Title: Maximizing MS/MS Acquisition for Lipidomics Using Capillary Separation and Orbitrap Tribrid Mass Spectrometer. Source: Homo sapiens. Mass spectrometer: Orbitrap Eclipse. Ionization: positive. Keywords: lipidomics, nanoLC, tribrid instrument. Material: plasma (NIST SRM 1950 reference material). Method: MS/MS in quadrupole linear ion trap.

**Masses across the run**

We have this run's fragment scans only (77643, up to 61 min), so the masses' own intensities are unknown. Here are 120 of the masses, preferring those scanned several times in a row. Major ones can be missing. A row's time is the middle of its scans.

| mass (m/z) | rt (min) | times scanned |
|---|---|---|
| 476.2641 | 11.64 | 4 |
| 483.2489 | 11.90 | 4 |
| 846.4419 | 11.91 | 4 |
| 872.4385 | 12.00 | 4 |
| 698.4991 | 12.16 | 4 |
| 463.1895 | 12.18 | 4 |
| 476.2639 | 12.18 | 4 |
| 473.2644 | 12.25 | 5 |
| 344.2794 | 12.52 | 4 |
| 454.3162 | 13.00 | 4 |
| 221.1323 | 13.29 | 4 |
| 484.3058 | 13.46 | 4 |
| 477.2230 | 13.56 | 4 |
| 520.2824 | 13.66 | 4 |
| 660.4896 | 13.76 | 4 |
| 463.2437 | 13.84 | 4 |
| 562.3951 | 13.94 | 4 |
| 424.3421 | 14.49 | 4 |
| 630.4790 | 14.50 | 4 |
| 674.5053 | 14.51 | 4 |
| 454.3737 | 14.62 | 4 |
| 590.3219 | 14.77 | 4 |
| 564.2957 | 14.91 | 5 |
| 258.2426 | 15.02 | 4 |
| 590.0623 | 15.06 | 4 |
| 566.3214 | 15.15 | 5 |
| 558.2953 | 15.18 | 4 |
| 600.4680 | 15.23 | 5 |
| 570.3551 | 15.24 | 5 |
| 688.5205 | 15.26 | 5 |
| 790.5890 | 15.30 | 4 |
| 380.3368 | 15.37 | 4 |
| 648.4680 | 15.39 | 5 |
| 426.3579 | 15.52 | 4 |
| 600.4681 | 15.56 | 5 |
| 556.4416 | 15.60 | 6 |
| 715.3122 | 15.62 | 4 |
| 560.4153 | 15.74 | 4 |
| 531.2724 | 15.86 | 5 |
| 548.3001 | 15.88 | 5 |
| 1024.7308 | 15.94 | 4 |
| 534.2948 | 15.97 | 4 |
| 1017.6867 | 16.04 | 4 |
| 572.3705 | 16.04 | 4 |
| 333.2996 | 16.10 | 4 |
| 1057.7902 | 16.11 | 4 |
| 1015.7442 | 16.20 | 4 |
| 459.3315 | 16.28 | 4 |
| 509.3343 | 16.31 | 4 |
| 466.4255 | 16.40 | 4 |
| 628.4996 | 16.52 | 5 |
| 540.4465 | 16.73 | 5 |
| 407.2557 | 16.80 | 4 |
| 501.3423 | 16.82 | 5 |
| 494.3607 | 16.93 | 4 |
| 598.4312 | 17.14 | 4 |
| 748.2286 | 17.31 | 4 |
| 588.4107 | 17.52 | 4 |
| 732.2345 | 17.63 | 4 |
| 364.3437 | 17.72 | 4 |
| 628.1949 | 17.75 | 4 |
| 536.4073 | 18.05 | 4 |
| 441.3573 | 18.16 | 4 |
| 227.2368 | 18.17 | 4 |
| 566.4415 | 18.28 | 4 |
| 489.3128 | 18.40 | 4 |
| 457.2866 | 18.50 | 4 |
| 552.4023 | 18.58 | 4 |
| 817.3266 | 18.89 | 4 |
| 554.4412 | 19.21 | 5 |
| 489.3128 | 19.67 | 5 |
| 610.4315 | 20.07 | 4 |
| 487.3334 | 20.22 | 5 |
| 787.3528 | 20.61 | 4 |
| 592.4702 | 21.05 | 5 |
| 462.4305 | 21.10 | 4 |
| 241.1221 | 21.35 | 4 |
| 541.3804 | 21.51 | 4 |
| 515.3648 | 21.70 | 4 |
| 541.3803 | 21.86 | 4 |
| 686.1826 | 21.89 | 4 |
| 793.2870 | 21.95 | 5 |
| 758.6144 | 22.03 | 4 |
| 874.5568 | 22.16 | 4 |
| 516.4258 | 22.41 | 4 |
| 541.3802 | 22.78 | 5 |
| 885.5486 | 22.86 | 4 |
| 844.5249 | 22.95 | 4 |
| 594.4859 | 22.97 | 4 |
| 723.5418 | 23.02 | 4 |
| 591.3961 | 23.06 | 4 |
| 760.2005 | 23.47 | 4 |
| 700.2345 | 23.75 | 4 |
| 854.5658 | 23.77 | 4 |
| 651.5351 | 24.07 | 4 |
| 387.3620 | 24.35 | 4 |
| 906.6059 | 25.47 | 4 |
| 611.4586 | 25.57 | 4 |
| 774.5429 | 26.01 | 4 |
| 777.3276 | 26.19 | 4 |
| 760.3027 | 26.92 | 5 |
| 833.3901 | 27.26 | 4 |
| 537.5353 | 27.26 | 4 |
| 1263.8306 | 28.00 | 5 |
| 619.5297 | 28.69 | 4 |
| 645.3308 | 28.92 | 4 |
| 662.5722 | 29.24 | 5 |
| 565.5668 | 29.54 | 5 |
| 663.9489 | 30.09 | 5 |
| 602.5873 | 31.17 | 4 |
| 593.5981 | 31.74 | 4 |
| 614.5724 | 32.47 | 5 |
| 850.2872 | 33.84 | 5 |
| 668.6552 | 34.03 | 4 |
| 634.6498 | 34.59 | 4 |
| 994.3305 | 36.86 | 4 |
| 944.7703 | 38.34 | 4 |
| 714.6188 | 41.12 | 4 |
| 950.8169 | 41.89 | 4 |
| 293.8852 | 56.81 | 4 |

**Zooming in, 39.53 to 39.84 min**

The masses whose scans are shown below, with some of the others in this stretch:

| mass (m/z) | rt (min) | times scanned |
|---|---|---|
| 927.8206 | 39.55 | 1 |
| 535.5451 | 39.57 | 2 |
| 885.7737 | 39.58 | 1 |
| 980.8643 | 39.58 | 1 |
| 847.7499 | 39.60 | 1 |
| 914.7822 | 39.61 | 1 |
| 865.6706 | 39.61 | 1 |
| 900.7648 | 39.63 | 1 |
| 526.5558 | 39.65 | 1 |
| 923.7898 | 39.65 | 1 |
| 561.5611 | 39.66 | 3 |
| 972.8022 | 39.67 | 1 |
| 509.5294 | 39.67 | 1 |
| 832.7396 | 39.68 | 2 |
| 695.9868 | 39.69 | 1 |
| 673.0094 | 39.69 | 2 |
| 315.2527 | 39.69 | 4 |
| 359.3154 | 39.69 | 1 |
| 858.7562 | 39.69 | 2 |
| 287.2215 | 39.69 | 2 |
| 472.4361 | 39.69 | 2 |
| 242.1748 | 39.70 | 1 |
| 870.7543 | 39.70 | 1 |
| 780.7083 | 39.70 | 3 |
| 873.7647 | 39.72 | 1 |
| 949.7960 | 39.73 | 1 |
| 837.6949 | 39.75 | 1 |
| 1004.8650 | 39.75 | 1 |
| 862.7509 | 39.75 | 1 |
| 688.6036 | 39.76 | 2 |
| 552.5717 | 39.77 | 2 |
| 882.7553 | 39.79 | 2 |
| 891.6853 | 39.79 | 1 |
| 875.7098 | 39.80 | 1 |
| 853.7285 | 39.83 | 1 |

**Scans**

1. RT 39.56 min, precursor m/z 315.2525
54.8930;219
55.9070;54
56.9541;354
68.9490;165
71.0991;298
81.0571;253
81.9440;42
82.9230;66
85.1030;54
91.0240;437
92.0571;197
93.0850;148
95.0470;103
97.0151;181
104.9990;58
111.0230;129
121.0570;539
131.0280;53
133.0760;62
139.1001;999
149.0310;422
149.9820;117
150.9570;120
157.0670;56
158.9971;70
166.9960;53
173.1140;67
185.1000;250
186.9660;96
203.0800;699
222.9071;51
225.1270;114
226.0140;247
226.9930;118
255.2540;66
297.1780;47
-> Composition C18H35O4+; not identified further. This scan alone may not settle the call. Some main peaks are unassigned, so the spectrum may be mixed.

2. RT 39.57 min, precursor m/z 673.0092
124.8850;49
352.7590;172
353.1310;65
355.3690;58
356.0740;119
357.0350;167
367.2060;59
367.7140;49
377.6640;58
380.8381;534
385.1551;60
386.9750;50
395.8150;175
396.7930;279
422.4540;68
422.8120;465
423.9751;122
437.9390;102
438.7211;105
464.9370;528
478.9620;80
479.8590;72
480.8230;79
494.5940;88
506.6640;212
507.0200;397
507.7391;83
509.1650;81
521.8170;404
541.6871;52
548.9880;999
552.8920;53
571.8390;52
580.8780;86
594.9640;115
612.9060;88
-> Reads as inorganic or metal-containing ion. Confidence 0.65.

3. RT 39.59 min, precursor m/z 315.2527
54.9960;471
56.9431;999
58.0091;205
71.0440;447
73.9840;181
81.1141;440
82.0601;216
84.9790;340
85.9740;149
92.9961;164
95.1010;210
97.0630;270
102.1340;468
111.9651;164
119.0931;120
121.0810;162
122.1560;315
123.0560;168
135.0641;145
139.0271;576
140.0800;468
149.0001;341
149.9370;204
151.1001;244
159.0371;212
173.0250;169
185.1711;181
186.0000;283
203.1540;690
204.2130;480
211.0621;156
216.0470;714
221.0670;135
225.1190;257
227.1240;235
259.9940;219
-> Composition C18H35O4+; not identified further. This scan alone may not settle the call. Some main peaks are unassigned, so the spectrum may be mixed.

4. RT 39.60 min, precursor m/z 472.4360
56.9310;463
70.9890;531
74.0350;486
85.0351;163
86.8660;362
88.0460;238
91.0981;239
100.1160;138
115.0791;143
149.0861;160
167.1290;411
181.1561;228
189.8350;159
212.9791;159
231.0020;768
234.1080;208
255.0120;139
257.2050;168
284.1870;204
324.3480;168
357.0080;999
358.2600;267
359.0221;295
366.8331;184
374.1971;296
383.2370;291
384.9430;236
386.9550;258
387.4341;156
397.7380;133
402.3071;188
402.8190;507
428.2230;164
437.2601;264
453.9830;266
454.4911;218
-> Ion formula probably C28H58NO4+. This scan alone may not settle the call.

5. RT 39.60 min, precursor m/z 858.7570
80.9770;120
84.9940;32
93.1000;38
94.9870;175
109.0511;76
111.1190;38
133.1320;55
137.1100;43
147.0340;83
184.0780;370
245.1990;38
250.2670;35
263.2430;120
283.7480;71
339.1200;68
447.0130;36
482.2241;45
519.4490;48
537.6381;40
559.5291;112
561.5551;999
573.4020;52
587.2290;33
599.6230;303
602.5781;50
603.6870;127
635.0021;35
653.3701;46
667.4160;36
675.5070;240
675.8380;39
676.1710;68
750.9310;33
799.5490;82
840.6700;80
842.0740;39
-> Composition C54H100NO6+; not identified further. This scan alone may not settle the call.

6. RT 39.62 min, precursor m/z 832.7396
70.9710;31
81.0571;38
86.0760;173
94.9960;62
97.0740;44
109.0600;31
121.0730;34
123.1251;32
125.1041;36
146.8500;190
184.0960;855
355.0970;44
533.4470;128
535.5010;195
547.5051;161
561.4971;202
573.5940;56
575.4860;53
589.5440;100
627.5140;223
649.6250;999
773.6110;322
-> Ion formula probably C52H98NO6+.

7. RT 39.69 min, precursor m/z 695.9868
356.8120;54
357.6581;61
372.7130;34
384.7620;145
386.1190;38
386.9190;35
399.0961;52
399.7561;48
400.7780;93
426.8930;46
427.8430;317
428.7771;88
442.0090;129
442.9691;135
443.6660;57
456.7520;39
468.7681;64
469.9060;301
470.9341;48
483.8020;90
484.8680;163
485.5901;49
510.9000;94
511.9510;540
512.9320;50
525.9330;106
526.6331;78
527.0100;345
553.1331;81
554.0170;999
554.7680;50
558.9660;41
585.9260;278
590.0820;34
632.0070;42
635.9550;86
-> Reads as inorganic or metal-containing ion. Confidence 0.65.

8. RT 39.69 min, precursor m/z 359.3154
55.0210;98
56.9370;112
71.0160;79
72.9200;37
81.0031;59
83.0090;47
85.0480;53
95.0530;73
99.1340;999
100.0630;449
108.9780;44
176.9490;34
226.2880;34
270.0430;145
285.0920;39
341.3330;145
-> Ion formula probably C21H43O4+. This scan alone may not settle the call. Some main peaks are unassigned, so the spectrum may be mixed.

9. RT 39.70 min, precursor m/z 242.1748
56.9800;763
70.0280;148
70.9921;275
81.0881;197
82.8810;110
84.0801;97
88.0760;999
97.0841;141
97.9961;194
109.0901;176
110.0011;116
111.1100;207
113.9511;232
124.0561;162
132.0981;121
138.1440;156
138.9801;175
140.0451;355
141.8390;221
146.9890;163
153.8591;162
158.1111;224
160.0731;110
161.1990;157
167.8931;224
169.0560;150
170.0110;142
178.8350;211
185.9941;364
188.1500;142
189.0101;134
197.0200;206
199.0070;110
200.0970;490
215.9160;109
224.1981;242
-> Ion formula probably C13H24NO3+.

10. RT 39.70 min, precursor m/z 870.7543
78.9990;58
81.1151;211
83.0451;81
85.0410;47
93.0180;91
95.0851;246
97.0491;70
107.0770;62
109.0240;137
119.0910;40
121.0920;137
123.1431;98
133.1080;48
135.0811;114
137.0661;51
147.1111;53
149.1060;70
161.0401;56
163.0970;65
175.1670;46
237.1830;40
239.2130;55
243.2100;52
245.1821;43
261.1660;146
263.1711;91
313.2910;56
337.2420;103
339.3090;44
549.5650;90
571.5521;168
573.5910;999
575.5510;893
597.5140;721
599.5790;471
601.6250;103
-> Ion formula probably C55H100NO6+.

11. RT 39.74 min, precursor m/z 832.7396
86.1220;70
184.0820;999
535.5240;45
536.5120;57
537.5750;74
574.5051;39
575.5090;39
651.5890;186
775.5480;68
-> Ion formula probably C52H98NO6+.

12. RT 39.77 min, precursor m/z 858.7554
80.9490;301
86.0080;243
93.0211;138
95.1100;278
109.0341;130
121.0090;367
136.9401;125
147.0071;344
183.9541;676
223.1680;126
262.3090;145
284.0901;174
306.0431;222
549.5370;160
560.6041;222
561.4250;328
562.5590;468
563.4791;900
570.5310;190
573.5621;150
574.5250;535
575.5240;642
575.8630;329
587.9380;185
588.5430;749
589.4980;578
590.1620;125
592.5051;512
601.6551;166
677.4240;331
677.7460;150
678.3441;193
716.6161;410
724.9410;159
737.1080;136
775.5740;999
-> Ion formula probably C54H100NO6+. Some main peaks are unassigned, so the spectrum may be mixed.

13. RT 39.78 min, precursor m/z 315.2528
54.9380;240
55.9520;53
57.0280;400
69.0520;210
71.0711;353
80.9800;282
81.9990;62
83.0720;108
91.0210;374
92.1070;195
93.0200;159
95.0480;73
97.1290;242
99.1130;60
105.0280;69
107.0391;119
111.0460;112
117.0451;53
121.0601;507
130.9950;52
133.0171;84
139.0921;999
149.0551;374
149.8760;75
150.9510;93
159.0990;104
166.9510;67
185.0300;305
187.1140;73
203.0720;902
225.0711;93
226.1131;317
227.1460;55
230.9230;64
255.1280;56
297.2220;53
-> Composition C18H35O4+; not identified further. This scan alone may not settle the call. Some main peaks are unassigned, so the spectrum may be mixed.

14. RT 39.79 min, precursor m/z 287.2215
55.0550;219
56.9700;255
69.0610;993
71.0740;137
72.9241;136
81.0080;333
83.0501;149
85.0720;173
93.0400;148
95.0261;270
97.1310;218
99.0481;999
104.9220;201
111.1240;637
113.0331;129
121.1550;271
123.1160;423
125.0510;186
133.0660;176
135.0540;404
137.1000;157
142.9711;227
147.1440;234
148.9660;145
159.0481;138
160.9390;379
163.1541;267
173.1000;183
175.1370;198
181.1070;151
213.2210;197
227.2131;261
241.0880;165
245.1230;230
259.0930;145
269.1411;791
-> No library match. No confident formula. Precursor loses C2H2O3 to 213.2210.

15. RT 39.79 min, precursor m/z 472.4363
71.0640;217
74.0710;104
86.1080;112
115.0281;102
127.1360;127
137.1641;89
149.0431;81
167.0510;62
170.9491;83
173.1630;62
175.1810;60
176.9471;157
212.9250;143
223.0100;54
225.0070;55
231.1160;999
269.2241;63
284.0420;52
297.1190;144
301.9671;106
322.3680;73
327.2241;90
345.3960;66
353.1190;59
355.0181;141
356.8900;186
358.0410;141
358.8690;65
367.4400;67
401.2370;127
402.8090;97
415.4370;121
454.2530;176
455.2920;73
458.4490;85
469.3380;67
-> Ion formula probably C28H58NO4+.

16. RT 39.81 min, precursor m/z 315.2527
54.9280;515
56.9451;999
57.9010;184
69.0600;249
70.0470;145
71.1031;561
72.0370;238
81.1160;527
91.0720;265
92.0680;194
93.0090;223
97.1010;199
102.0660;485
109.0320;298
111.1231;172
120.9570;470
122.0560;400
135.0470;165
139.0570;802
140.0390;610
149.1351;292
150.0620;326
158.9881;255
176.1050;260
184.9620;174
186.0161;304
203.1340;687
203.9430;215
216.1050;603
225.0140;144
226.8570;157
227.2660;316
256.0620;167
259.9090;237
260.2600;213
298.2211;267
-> Composition C18H35O4+; not identified further. This scan alone may not settle the call. Some main peaks are unassigned, so the spectrum may be mixed.

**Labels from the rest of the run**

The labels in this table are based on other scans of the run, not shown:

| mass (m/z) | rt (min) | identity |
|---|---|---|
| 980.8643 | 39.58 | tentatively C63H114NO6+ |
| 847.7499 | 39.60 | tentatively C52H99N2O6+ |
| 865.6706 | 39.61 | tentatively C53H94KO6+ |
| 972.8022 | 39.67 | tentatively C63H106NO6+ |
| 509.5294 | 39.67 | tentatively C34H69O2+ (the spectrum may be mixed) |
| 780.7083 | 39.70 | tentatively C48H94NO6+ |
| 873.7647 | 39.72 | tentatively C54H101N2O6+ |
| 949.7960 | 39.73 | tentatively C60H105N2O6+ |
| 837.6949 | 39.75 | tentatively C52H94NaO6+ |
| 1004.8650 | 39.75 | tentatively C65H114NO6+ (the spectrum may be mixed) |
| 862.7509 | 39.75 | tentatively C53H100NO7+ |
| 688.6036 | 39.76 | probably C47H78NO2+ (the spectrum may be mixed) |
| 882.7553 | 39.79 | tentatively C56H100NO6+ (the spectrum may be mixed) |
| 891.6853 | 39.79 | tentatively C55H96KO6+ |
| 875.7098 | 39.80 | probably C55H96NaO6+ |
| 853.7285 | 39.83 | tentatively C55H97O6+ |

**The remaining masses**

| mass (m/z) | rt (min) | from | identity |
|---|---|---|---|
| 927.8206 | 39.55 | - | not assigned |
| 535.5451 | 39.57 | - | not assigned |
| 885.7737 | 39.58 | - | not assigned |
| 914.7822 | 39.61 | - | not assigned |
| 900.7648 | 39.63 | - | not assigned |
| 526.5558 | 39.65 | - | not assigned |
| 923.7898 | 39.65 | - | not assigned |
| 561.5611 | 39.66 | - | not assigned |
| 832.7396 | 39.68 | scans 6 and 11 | tentatively C52H98NO6+ |
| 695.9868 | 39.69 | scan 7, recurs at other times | probably an inorganic or metal-containing ion (perhaps background, or a peak's tail) |
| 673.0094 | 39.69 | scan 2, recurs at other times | probably an inorganic or metal-containing ion (perhaps background, or a peak's tail) |
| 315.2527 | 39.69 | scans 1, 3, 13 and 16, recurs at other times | probably C18H35O4+ (the spectrum may be mixed) (perhaps background, or a peak's tail) |
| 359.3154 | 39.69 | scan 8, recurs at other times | tentatively C21H43O4+ (the spectrum may be mixed) (perhaps background, or a peak's tail) |
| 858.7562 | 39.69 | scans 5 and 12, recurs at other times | probably C54H100NO6+ (perhaps background, or a peak's tail) |
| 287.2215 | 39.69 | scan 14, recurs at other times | not assigned (perhaps background, or a peak's tail) |
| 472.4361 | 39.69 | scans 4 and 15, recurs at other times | tentatively C28H58NO4+ (perhaps background, or a peak's tail) |
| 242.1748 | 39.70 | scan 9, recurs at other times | tentatively C13H24NO3+ (perhaps background, or a peak's tail) |
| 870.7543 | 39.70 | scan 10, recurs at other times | tentatively C55H100NO6+ (perhaps background, or a peak's tail) |
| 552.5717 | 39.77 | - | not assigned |